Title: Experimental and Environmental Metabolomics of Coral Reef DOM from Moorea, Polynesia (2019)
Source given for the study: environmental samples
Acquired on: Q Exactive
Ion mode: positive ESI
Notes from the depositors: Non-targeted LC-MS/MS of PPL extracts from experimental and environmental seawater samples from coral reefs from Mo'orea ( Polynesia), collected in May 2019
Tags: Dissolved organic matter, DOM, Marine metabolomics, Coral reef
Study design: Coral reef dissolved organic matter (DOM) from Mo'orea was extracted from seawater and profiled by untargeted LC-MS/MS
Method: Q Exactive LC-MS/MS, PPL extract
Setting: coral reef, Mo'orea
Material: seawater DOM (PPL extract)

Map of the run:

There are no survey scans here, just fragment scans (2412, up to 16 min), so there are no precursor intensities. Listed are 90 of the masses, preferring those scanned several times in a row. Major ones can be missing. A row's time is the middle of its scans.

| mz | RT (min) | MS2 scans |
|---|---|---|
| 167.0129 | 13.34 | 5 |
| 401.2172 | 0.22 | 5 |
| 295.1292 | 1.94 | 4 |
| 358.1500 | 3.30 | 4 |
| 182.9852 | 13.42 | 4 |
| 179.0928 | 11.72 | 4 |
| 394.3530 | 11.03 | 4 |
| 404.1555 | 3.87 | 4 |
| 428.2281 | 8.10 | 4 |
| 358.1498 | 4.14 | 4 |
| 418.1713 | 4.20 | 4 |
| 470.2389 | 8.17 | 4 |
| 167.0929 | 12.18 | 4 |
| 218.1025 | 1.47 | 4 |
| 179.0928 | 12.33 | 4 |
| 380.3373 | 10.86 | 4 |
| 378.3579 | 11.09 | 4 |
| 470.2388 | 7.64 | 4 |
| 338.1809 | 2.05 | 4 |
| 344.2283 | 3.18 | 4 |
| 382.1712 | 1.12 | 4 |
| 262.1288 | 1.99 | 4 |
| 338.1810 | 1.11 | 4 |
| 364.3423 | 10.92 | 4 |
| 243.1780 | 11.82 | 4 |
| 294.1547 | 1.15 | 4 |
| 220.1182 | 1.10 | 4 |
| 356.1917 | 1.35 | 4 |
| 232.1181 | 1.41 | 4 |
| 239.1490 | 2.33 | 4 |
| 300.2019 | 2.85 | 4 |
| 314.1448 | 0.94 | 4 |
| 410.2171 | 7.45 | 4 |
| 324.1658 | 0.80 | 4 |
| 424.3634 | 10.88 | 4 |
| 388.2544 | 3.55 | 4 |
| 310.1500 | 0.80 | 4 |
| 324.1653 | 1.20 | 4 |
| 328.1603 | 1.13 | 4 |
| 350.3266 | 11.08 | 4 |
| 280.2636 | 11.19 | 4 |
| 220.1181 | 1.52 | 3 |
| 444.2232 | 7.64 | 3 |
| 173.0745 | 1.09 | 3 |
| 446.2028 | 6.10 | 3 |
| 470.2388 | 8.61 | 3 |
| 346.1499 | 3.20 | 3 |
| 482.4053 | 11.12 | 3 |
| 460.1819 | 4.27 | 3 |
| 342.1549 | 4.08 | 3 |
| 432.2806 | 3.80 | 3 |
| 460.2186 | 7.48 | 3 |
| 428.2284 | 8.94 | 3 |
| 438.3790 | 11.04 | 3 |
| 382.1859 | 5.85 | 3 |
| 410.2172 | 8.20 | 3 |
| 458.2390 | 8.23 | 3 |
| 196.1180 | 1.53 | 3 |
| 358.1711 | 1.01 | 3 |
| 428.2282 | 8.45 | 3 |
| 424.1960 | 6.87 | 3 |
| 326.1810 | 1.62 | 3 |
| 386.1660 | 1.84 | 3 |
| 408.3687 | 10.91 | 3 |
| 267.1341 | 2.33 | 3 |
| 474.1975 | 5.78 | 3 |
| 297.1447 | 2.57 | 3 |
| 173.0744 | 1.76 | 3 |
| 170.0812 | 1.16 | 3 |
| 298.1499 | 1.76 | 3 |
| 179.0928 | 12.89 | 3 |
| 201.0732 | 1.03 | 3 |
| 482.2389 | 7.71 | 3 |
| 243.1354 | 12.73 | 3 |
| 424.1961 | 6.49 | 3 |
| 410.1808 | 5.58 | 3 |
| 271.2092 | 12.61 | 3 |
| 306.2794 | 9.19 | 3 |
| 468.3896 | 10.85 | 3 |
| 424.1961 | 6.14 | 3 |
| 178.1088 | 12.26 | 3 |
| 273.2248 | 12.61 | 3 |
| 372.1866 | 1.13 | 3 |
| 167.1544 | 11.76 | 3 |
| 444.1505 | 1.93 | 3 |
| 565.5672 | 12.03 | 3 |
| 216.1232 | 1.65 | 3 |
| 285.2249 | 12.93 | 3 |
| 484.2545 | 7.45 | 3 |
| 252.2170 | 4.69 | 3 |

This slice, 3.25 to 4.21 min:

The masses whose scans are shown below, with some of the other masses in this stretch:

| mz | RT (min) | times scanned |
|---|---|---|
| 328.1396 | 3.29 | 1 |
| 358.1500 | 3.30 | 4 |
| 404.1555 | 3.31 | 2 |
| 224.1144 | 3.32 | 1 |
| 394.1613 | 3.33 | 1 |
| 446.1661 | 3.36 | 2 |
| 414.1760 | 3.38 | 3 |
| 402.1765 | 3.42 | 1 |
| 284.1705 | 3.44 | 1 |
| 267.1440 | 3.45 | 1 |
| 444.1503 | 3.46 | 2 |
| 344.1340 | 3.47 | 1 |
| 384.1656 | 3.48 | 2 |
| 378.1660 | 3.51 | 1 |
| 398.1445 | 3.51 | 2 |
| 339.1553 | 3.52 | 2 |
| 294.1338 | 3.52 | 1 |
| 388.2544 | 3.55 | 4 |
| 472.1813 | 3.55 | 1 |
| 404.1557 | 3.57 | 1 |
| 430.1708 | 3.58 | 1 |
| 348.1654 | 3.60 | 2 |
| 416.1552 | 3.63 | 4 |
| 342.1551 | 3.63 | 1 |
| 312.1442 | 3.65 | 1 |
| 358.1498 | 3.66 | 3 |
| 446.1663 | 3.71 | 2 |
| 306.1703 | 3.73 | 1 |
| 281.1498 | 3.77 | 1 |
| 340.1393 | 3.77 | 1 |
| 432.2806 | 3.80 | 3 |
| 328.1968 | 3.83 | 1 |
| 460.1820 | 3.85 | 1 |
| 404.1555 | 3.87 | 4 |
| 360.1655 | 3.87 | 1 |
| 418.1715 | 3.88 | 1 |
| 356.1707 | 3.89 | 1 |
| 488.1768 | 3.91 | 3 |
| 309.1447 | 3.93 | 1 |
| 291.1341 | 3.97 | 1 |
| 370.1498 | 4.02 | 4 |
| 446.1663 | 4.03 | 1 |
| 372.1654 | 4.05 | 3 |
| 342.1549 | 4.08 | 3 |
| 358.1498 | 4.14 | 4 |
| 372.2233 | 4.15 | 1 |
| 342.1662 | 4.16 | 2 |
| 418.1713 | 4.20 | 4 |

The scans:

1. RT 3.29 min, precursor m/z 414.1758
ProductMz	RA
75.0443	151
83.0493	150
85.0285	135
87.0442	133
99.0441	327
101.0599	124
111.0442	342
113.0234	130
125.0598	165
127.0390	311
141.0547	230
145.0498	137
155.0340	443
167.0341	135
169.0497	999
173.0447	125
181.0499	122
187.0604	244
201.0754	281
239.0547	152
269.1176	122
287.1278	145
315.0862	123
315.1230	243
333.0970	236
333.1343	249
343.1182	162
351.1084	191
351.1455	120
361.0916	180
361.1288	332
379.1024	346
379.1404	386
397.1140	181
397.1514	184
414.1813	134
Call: Ion C19H28NO9+, likely [M+NH4]+ of C19H24O9; structure open.
Fragment ions: 361.1288 = C19H21O7+ loss of 2 H2O + NH3; 351.1084 = C17H19O8+; 343.1182 = C19H19O6+; 333.1343 = C18H21O6+; 333.0970 = C17H17O7+; 315.1230 = C18H19O5+; 315.0862 = C17H15O6+; 287.1278 = C17H19O4+; 269.1176 = C17H17O3+; 239.0547 = C11H11O6+; 201.0754 = C9H13O5+; 187.0604 = C8H11O5+; 181.0499 = C9H9O4+; 173.0447 = C7H9O5+; 169.0497 = C8H9O4+; 167.0341 = C8H7O4+; 155.0340 = C7H7O4+; 145.0498 = C6H9O4+; 141.0547 = C7H9O3+; 127.0390 = C6H7O3+; 125.0598 = C7H9O2+; 113.0234 = C5H5O3+; 111.0442 = C6H7O2+; 101.0599 = C5H9O2+; 99.0441 = C5H7O2+; 87.0442 = C4H7O2+; 85.0285 = C4H5O2+; 83.0493 = C5H7O+; 75.0443 = C3H7O2+

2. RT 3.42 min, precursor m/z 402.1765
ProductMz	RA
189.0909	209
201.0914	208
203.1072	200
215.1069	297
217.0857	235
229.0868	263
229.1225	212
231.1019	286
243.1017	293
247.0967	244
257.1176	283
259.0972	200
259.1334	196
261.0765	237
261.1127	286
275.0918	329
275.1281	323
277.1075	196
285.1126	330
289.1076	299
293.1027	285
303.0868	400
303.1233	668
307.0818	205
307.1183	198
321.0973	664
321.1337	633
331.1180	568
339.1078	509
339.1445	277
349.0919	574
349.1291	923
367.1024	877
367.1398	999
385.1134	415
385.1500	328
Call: Ion C18H28NO9+, likely [M+NH4]+ of C18H24O9; structure open.
Fragment ions: 385.1500 = C18H25O9+ loss of NH3; 367.1398 = C18H23O8+ loss of H2O + NH3; 349.1291 = C18H21O7+ loss of 2 H2O + NH3; 339.1445 = C17H23O7+ loss of CH5NO2; 339.1078 = C16H19O8+; 331.1180 = C18H19O6+; 321.1337 = C17H21O6+; 321.0973 = C16H17O7+; 307.1183 = C16H19O6+; 307.0818 = C15H15O7+; 303.1233 = C17H19O5+; 303.0868 = C16H15O6+; 293.1027 = C15H17O6+; 289.1076 = C16H17O5+; 285.1126 = C17H17O4+; 277.1075 = C15H17O5+; 275.1281 = C16H19O4+; 275.0918 = C15H15O5+; 261.1127 = C15H17O4+; 259.1334 = C16H19O3+; 259.0972 = C15H15O4+; 257.1176 = C16H17O3+; 243.1017 = C15H15O3+; 229.1225 = C15H17O2+; 217.0857 = C13H13O3+; 215.1069 = C14H15O2+; 203.1072 = C13H15O2+; 201.0914 = C13H13O2+; 189.0909 = C12H13O2+

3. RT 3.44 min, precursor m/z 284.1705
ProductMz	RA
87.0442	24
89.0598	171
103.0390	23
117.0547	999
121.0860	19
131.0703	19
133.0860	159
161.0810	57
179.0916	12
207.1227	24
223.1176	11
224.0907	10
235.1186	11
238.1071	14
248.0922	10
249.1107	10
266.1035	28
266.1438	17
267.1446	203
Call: [M+NH4]+ of C11H22O7; best candidate, uncertain: COC(=O)COCCOCCOCCOCCO. Likely class: Carboxylic acids and derivatives.
Ranked candidates for C11H22O7 [M+NH4]+: COC(=O)COCCOCCOCCOCCO: 0.69; other: 0.31
Fragment ions: 267.1446 = C11H23O7+ loss of NH3; 133.0860 = C6H13O3+; 117.0547 = C5H9O3+; 89.0598 = C4H9O2+

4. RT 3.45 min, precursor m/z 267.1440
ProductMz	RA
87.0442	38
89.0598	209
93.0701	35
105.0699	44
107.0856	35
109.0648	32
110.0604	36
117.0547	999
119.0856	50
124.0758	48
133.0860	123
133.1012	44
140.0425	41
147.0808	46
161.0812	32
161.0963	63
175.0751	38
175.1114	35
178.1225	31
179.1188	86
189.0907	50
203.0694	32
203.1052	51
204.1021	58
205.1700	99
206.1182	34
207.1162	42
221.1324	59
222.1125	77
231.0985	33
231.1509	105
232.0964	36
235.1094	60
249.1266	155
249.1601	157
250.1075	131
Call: Comes out with scan 3, and together they fit one molecule, C11H22O7, as [M+NH4]+ there and [M+H]+ here. So this ion is probably C11H23O7+.
Fragment ions: 147.0808 = C10H11O+; 133.1012 = C10H13+; 133.0860 = C6H13O3+; 119.0856 = C9H11+; 117.0547 = C5H9O3+; 105.0699 = C8H9+; 89.0598 = C4H9O2+

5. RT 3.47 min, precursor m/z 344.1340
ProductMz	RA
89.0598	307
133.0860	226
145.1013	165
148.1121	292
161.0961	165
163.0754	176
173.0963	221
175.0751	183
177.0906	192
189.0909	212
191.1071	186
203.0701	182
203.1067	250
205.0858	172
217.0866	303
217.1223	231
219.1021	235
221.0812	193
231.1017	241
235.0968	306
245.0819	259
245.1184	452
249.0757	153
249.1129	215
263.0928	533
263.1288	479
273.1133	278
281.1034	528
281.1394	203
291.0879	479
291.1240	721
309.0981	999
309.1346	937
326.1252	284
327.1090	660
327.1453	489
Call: The ion is C15H22NO8+.
Fragment ions: 309.0981 = C15H17O7+ loss of H2O + NH3; 249.1129 = C14H17O4+ loss of CH5NO4; 249.0757 = C13H13O5+; 245.0819 = C14H13O4+; 235.0968 = C13H15O4+; 231.1017 = C14H15O3+; 221.0812 = C12H13O4+; 219.1021 = C13H15O3+; 217.1223 = C14H17O2+; 217.0866 = C13H13O3+; 205.0858 = C12H13O3+; 203.1067 = C13H15O2+; 203.0701 = C12H11O3+; 191.1071 = C12H15O2+; 189.0909 = C12H13O2+; 177.0906 = C11H13O2+; 175.0751 = C11H11O2+; 173.0963 = C12H13O+; 163.0754 = C10H11O2+; 161.0961 = C11H13O+; 145.1013 = C11H13+; 133.0860 = C6H13O3+; 89.0598 = C4H9O2+

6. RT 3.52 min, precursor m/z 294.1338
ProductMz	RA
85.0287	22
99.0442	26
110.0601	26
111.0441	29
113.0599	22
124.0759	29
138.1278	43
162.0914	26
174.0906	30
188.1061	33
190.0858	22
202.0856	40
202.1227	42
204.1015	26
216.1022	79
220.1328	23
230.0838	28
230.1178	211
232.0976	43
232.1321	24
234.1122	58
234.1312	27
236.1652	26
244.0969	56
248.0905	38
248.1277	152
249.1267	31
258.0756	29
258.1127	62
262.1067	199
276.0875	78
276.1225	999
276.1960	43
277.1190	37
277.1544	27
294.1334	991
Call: Ion C15H20NO5+, likely [M+H]+ of C15H19NO5; structure open.
Fragment ions: 294.1334 = C15H20NO5+ (precursor); 276.1225 = C15H18NO4+ loss of H2O; 262.1067 = C14H16NO4+ loss of CH4O; 258.1127 = C15H16NO3+ loss of 2 H2O; 248.1277 = C14H18NO3+ loss of CH2O2; 244.0969 = C14H14NO3+; 234.1122 = C13H16NO3+ loss of C2H4O2; 232.0976 = C13H14NO3+ loss of C2H6O2; 230.1178 = C14H16NO2+ loss of CH2O2 + H2O; 216.1022 = C13H14NO2+ loss of C2H6O3; 202.1227 = C13H16NO+ loss of C2H4O4; 202.0856 = C12H12NO2+ loss of C3H8O3; 138.1278 = C9H16N+

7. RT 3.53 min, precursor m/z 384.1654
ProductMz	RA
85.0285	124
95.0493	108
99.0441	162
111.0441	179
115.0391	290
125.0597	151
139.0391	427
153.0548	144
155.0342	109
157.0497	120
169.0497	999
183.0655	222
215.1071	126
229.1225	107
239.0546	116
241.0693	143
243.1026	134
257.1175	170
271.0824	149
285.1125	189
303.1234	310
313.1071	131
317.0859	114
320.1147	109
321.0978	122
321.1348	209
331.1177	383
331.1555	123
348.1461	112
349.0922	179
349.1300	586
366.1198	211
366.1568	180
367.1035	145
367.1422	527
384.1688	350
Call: Ion C18H26NO8+, likely [M+NH4]+ of C18H22O8; structure open.
Fragment ions: 384.1688 = C18H26NO8+ (precursor); 331.1177 = C18H19O6+ loss of 2 H2O + NH3; 321.0978 = C16H17O7+; 313.1071 = C18H17O5+; 303.1234 = C17H19O5+; 285.1125 = C17H17O4+; 271.0824 = C12H15O7+; 257.1175 = C16H17O3+; 243.1026 = C15H15O3+; 239.0546 = C11H11O6+; 229.1225 = C15H17O2+; 215.1071 = C14H15O2+; 183.0655 = C9H11O4+; 169.0497 = C8H9O4+; 157.0497 = C7H9O4+; 155.0342 = C7H7O4+; 153.0548 = C8H9O3+; 139.0391 = C7H7O3+; 125.0597 = C7H9O2+; 115.0391 = C5H7O3+; 111.0441 = C6H7O2+; 99.0441 = C5H7O2+; 95.0493 = C6H7O+; 85.0285 = C4H5O2+

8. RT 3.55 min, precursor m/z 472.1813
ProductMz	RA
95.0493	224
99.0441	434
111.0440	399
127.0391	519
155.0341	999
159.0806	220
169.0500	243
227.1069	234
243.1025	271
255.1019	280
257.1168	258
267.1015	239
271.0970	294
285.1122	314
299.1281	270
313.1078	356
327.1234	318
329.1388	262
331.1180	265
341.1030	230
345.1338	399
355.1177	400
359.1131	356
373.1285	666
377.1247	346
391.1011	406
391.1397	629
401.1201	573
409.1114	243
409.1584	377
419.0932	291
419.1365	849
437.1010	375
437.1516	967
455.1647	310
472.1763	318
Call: The ion is C21H30NO11+.
Fragment ions: 472.1763 = C21H30NO11+ (precursor); 409.1584 = C16H27NO11+•; 391.1397 = C20H23O8+; 373.1285 = C20H21O7+; 359.1131 = C19H19O7+; 355.1177 = C20H19O6+; 345.1338 = C19H21O6+; 341.1030 = C19H17O6+; 331.1180 = C18H19O6+; 329.1388 = C19H21O5+; 327.1234 = C19H19O5+; 313.1078 = C18H17O5+; 299.1281 = C18H19O4+; 257.1168 = C16H17O3+; 255.1019 = C16H15O3+; 243.1025 = C15H15O3+; 227.1069 = C15H15O2+; 169.0500 = C8H9O4+; 159.0806 = C11H11O+; 155.0341 = C7H7O4+; 127.0391 = C6H7O3+; 111.0440 = C6H7O2+; 99.0441 = C5H7O2+; 95.0493 = C6H7O+

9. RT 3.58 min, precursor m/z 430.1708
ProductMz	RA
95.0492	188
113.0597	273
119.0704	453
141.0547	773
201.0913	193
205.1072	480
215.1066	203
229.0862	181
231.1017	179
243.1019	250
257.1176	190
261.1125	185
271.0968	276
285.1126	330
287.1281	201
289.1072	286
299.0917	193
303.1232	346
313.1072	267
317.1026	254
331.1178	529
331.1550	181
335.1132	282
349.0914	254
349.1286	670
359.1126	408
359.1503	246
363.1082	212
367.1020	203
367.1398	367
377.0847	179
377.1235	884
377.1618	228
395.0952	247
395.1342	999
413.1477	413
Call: Ion C19H28NO10+, likely [M+NH4]+ of C19H24O10; structure open.
Fragment ions: 395.1342 = C19H23O9+ loss of H2O + NH3; 377.1235 = C19H21O8+ loss of 2 H2O + NH3; 367.1398 = C18H23O8+ loss of CH5NO2; 367.1020 = C17H19O9+; 363.1082 = C18H19O8+; 359.1126 = C19H19O7+; 349.1286 = C18H21O7+; 349.0914 = C17H17O8+; 335.1132 = C17H19O7+; 331.1178 = C18H19O6+; 317.1026 = C17H17O6+; 313.1072 = C18H17O5+; 303.1232 = C17H19O5+; 299.0917 = C17H15O5+; 289.1072 = C16H17O5+; 287.1281 = C17H19O4+; 285.1126 = C17H17O4+; 271.0968 = C16H15O4+; 261.1125 = C15H17O4+; 257.1176 = C16H17O3+; 231.1017 = C14H15O3+; 229.0862 = C14H13O3+; 215.1066 = C14H15O2+; 205.1072 = C9H17O5+; 201.0913 = C13H13O2+; 141.0547 = C7H9O3+; 119.0704 = C5H11O3+; 113.0597 = C6H9O2+; 95.0492 = C6H7O+

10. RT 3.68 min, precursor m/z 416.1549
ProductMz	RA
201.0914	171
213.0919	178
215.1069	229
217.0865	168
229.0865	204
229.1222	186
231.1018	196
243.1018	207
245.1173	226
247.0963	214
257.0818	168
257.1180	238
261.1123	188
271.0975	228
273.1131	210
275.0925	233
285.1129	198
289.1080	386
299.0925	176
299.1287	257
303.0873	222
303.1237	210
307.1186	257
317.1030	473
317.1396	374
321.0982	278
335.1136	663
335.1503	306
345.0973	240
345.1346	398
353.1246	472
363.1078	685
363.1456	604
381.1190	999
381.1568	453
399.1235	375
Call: Ion C18H26NO10+, likely [M+NH4]+ of C18H22O10; structure open.
Fragment ions: 381.1190 = C18H21O9+ loss of H2O + NH3; 363.1078 = C18H19O8+ loss of 2 H2O + NH3; 345.0973 = C18H17O7+; 335.1136 = C17H19O7+; 317.1030 = C17H17O6+; 307.1186 = C16H19O6+; 303.1237 = C17H19O5+; 303.0873 = C16H15O6+; 299.0925 = C17H15O5+; 289.1080 = C16H17O5+; 285.1129 = C17H17O4+; 275.0925 = C15H15O5+; 273.1131 = C16H17O4+; 271.0975 = C16H15O4+; 261.1123 = C15H17O4+; 257.1180 = C16H17O3+; 257.0818 = C15H13O4+; 247.0963 = C14H15O4+; 245.1173 = C15H17O3+; 243.1018 = C15H15O3+; 231.1018 = C14H15O3+; 229.1222 = C15H17O2+; 217.0865 = C13H13O3+; 215.1069 = C14H15O2+; 213.0919 = C14H13O2+; 201.0914 = C13H13O2+

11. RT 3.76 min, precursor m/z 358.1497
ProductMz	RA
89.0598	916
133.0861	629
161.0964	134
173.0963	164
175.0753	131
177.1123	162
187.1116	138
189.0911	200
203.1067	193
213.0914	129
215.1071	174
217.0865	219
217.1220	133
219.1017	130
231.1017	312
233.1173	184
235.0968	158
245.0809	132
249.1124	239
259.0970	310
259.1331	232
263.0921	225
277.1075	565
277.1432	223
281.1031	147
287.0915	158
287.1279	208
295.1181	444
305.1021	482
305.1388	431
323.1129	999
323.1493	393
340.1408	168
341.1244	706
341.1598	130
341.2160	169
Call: The ion is C16H24NO8+.
Fragment ions: 341.1244 = C16H21O8+ loss of NH3; 323.1129 = C16H19O7+ loss of H2O + NH3; 305.1021 = C16H17O6+ loss of 2 H2O + NH3; 295.1181 = C15H19O6+ loss of CH5NO2; 287.0915 = C16H15O5+; 281.1031 = C14H17O6+ loss of C2H7NO2; 277.1075 = C15H17O5+; 263.0921 = C14H15O5+; 259.0970 = C15H15O4+; 249.1124 = C14H17O4+; 245.0809 = C14H13O4+; 235.0968 = C13H15O4+; 233.1173 = C14H17O3+; 231.1017 = C14H15O3+; 219.1017 = C13H15O3+; 217.1220 = C14H17O2+; 217.0865 = C13H13O3+; 215.1071 = C14H15O2+; 213.0914 = C14H13O2+; 203.1067 = C13H15O2+; 189.0911 = C12H13O2+; 187.1116 = C13H15O+; 177.1123 = C8H17O4+; 175.0753 = C11H11O2+; 173.0963 = C12H13O+; 161.0964 = C11H13O+; 133.0861 = C6H13O3+; 89.0598 = C4H9O2+

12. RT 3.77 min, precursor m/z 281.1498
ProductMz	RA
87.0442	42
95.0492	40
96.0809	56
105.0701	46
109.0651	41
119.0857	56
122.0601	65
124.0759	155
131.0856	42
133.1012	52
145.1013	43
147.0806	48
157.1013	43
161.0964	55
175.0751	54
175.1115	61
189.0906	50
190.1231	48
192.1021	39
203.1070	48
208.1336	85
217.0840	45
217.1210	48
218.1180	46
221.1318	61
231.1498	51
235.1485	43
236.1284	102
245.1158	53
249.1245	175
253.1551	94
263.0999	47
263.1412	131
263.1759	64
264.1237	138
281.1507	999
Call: The ion is C14H21N2O4+.
Fragment ions: 281.1507 = C14H21N2O4+ (precursor); 264.1237 = C14H18NO4+ loss of NH3; 253.1551 = C13H21N2O3+ loss of CO; 249.1245 = C13H17N2O3+ loss of CH4O; 236.1284 = C13H18NO3+ loss of CH3NO; 218.1180 = C13H16NO2+ loss of CH5NO2; 208.1336 = C12H18NO2+ loss of C2H3NO2; 203.1070 = C13H15O2+ loss of CH6N2O2; 192.1021 = C11H14NO2+ loss of C3H7NO2; 190.1231 = C12H16NO+ loss of C2H5NO3; 189.0906 = C12H13O2+ loss of C2H8N2O2; 175.1115 = C12H15O+; 175.0751 = C11H11O2+; 161.0964 = C11H13O+; 157.1013 = C12H13+; 147.0806 = C10H11O+; 145.1013 = C11H13+; 133.1012 = C10H13+; 131.0856 = C10H11+; 124.0759 = C7H10NO+; 122.0601 = C7H8NO+; 119.0857 = C9H11+; 109.0651 = C7H9O+; 105.0701 = C8H9+; 96.0809 = C6H10N+; 95.0492 = C6H7O+; 87.0442 = C4H7O2+

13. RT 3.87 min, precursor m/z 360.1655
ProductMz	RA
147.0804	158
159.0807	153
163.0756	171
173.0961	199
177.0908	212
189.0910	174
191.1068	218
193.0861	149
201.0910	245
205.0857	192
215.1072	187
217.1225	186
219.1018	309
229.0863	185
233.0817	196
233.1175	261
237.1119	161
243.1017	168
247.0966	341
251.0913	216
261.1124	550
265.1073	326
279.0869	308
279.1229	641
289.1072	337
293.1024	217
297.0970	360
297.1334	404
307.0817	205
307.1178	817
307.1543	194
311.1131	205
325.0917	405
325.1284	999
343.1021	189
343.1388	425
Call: Ion C16H26NO8+, likely [M+NH4]+ of C16H22O8; structure open.
Fragment ions: 343.1388 = C16H23O8+ loss of NH3; 325.1284 = C16H21O7+ loss of H2O + NH3; 311.1131 = C15H19O7+; 307.1178 = C16H19O6+ loss of 2 H2O + NH3; 297.1334 = C15H21O6+ loss of CH5NO2; 297.0970 = C14H17O7+; 293.1024 = C15H17O6+; 289.1072 = C16H17O5+; 279.1229 = C15H19O5+; 279.0869 = C14H15O6+; 265.1073 = C14H17O5+; 261.1124 = C15H17O4+; 251.0913 = C13H15O5+; 247.0966 = C14H15O4+; 243.1017 = C15H15O3+; 237.1119 = C13H17O4+; 233.1175 = C14H17O3+; 233.0817 = C13H13O4+; 229.0863 = C14H13O3+; 219.1018 = C13H15O3+; 217.1225 = C14H17O2+; 215.1072 = C14H15O2+; 201.0910 = C13H13O2+; 193.0861 = C11H13O3+; 191.1068 = C12H15O2+; 189.0910 = C12H13O2+; 177.0908 = C11H13O2+; 173.0961 = C12H13O+; 163.0756 = C10H11O2+; 159.0807 = C11H11O+; 147.0804 = C10H11O+

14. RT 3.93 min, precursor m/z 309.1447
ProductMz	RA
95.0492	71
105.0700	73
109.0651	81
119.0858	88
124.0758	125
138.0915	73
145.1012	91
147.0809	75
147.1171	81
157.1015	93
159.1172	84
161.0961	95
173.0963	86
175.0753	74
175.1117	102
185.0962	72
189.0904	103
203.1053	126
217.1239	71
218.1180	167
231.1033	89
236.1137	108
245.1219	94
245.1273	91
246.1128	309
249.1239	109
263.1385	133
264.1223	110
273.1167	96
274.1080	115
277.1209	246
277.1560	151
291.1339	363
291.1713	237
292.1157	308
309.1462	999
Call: The ion is C15H21N2O5+.
Fragment ions: 309.1462 = C15H21N2O5+ (precursor); 291.1339 = C15H19N2O4+ loss of H2O; 274.1080 = C15H16NO4+ loss of H2O + NH3; 264.1223 = C14H18NO4+ loss of CH3NO; 263.1385 = C14H19N2O3+ loss of CH2O2; 249.1239 = C13H17N2O3+ loss of C2H4O2; 246.1128 = C14H16NO3+ loss of CH5NO2; 218.1180 = C13H16NO2+ loss of C2H5NO3; 189.0904 = C12H13O2+; 185.0962 = C13H13O+; 175.1117 = C12H15O+; 175.0753 = C11H11O2+; 173.0963 = C12H13O+; 161.0961 = C11H13O+; 159.1172 = C12H15+; 157.1015 = C12H13+; 147.1171 = C11H15+; 147.0809 = C10H11O+; 145.1012 = C11H13+; 138.0915 = C8H12NO+; 124.0758 = C7H10NO+; 119.0858 = C9H11+; 109.0651 = C7H9O+; 105.0700 = C8H9+; 95.0492 = C6H7O+

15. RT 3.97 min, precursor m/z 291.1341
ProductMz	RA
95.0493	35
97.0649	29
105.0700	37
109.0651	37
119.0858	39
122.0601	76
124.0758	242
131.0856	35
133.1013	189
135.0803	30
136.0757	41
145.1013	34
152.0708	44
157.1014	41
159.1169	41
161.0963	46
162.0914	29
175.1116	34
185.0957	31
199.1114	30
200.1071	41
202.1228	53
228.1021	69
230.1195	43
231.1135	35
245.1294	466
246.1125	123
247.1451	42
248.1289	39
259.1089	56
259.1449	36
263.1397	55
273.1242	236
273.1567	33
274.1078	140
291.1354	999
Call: The ion is C15H19N2O4+.
Fragment ions: 291.1354 = C15H19N2O4+ (precursor); 274.1078 = C15H16NO4+ loss of NH3; 273.1242 = C15H17N2O3+ loss of H2O; 263.1397 = C14H19N2O3+ loss of CO; 259.1089 = C14H15N2O3+ loss of CH4O; 248.1289 = C14H18NO3+ loss of HNCO; 247.1451 = C14H19N2O2+ loss of CO2; 246.1125 = C14H16NO3+ loss of CH3NO; 245.1294 = C14H17N2O2+ loss of CH2O2; 231.1135 = C13H15N2O2+ loss of C2H4O2; 228.1021 = C14H14NO2+ loss of CH5NO2; 202.1228 = C13H16NO+ loss of C2H3NO3; 200.1071 = C13H14NO+ loss of C2H5NO3; 199.1114 = C14H15O+ loss of CH4N2O3; 185.0957 = C13H13O+; 175.1116 = C12H15O+; 162.0914 = C10H12NO+; 161.0963 = C11H13O+; 159.1169 = C12H15+; 157.1014 = C12H13+; 152.0708 = C8H10NO2+; 145.1013 = C11H13+; 136.0757 = C8H10NO+; 135.0803 = C9H11O+; 133.1013 = C10H13+; 131.0856 = C10H11+; 124.0758 = C7H10NO+; 122.0601 = C7H8NO+; 119.0858 = C9H11+; 109.0651 = C7H9O+; 105.0700 = C8H9+; 97.0649 = C6H9O+; 95.0493 = C6H7O+

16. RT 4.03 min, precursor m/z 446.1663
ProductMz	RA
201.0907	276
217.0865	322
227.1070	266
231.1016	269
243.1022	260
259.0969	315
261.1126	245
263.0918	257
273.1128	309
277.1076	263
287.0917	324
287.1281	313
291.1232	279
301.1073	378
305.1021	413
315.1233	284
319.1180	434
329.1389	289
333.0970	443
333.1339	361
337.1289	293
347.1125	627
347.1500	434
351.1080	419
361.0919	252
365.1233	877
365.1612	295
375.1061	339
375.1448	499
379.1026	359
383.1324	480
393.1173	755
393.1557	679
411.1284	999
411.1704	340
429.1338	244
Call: Ion C19H28NO11+, likely [M+NH4]+ of C19H24O11; structure open.
Fragment ions: 411.1284 = C19H23O10+ loss of H2O + NH3; 393.1173 = C19H21O9+ loss of 2 H2O + NH3; 379.1026 = C18H19O9+; 365.1233 = C18H21O8+; 361.0919 = C18H17O8+; 351.1080 = C17H19O8+; 347.1125 = C18H19O7+; 337.1289 = C17H21O7+; 333.1339 = C18H21O6+; 333.0970 = C17H17O7+; 319.1180 = C17H19O6+; 315.1233 = C18H19O5+; 305.1021 = C16H17O6+; 301.1073 = C17H17O5+; 291.1232 = C16H19O5+; 287.1281 = C17H19O4+; 287.0917 = C16H15O5+; 277.1076 = C15H17O5+; 273.1128 = C16H17O4+; 263.0918 = C14H15O5+; 261.1126 = C15H17O4+; 243.1022 = C15H15O3+; 231.1016 = C14H15O3+; 227.1070 = C15H15O2+; 217.0865 = C13H13O3+; 201.0907 = C13H13O2+

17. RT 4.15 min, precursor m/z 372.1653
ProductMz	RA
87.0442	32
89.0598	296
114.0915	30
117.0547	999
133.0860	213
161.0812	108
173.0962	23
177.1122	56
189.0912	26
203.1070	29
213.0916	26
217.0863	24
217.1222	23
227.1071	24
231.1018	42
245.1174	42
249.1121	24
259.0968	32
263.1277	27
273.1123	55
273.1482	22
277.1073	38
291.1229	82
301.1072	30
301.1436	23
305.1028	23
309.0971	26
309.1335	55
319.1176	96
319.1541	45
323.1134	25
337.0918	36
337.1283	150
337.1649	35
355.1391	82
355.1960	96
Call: Ion C17H26NO8+, likely [M+NH4]+ of C17H22O8; structure open.
Fragment ions: 355.1391 = C17H23O8+ loss of NH3; 337.1283 = C17H21O7+ loss of H2O + NH3; 319.1176 = C17H19O6+ loss of 2 H2O + NH3; 309.1335 = C16H21O6+ loss of CH5NO2; 291.1229 = C16H19O5+; 273.1123 = C16H17O4+; 245.1174 = C15H17O3+; 231.1018 = C14H15O3+; 177.1122 = C8H17O4+; 161.0812 = C7H13O4+; 133.0860 = C6H13O3+; 117.0547 = C5H9O3+; 89.0598 = C4H9O2+

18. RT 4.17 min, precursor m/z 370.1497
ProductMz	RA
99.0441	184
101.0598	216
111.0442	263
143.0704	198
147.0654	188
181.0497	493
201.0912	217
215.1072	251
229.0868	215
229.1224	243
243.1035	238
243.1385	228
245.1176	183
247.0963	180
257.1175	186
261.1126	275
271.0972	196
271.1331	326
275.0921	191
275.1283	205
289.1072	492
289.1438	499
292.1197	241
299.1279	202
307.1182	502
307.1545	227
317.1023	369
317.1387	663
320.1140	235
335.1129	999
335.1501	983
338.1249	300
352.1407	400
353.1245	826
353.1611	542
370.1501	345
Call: The ion is C17H24NO8+.
Fragment ions: 370.1501 = C17H24NO8+ (precursor); 335.1129 = C17H19O7+ loss of H2O + NH3; 320.1140 = C16H18NO6+; 317.1023 = C17H17O6+ loss of 2 H2O + NH3; 307.1182 = C16H19O6+ loss of CH5NO2; 289.1072 = C16H17O5+; 275.1283 = C16H19O4+ loss of CH5NO4; 275.0921 = C15H15O5+; 271.0972 = C16H15O4+; 261.1126 = C15H17O4+; 257.1175 = C16H17O3+; 247.0963 = C14H15O4+; 245.1176 = C15H17O3+; 243.1385 = C16H19O2+; 229.1224 = C15H17O2+; 229.0868 = C14H13O3+; 215.1072 = C14H15O2+; 201.0912 = C13H13O2+; 181.0497 = C9H9O4+; 147.0654 = C6H11O4+; 143.0704 = C7H11O3+; 111.0442 = C6H7O2+; 101.0598 = C5H9O2+; 99.0441 = C5H7O2+

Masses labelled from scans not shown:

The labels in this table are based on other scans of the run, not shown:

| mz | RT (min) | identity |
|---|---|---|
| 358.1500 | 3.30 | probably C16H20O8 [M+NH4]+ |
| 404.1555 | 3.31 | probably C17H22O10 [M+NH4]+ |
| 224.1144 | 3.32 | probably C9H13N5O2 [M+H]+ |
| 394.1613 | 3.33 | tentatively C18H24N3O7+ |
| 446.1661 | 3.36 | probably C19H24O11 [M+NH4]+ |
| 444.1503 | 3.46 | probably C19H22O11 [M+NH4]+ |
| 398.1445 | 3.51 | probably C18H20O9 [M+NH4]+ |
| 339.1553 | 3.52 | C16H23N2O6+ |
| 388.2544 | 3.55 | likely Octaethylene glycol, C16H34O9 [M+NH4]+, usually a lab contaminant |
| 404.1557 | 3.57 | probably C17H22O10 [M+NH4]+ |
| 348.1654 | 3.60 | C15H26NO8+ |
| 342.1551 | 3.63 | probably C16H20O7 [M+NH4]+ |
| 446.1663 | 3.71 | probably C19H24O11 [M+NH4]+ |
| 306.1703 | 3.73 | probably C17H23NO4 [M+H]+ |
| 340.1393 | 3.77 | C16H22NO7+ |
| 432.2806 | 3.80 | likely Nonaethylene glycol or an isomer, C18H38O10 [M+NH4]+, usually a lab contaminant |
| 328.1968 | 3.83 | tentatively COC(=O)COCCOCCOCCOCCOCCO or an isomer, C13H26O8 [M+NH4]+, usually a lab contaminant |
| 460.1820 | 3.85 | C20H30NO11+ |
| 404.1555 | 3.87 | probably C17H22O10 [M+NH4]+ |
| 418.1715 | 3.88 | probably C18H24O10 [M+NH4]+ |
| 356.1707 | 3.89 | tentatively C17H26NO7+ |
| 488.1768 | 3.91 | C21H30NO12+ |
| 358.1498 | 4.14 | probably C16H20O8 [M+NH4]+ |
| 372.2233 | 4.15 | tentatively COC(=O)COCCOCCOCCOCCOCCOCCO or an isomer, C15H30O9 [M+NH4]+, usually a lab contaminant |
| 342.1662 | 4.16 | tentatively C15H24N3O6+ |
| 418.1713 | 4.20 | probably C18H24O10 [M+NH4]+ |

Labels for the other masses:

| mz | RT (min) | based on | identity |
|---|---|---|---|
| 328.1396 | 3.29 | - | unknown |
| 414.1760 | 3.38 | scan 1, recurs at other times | probably C19H24O9 [M+NH4]+ (perhaps background, or a peak's tail) |
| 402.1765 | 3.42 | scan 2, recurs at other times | probably C18H24O9 [M+NH4]+ (perhaps background, or a peak's tail) |
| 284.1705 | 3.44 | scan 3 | tentatively COC(=O)COCCOCCOCCOCCO, C11H22O7 [M+NH4]+, usually a lab contaminant |
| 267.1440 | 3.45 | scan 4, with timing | probably [M+H]+ of the molecule that gives 284.1705 (tentatively COC(=O)COCCOCCOCCOCCO), usually a lab contaminant |
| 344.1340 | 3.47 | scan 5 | C15H22NO8+ |
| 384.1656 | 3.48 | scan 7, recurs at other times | probably C18H22O8 [M+NH4]+ (perhaps background, or a peak's tail) |
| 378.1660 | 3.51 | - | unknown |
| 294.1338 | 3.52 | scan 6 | probably C15H19NO5 [M+H]+ |
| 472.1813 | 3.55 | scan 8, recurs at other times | C21H30NO11+ (perhaps background, or a peak's tail) |
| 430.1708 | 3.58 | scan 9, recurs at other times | probably C19H24O10 [M+NH4]+ (perhaps background, or a peak's tail) |
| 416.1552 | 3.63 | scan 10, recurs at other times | probably C18H22O10 [M+NH4]+ (perhaps background, or a peak's tail) |
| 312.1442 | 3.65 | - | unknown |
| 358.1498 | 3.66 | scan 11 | C16H24NO8+ |
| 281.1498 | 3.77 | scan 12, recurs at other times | C14H21N2O4+ (perhaps background, or a peak's tail) |
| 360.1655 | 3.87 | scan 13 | probably C16H22O8 [M+NH4]+ |
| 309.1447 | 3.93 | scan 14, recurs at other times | C15H21N2O5+ (perhaps background, or a peak's tail) |
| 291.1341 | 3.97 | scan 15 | C15H19N2O4+ |
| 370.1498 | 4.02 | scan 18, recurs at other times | C17H24NO8+ (perhaps background, or a peak's tail) |
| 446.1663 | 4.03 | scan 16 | probably C19H24O11 [M+NH4]+ |
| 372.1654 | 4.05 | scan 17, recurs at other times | probably C17H22O8 [M+NH4]+ (perhaps background, or a peak's tail) |
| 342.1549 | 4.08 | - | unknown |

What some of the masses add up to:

- At 3.44 min, 2 masses probably come from one molecule, tentatively COC(=O)COCCOCCOCCOCCO (C11H22O7), usually a lab contaminant: 284.1705 [M+NH4]+ and 267.1440 [M+H]+.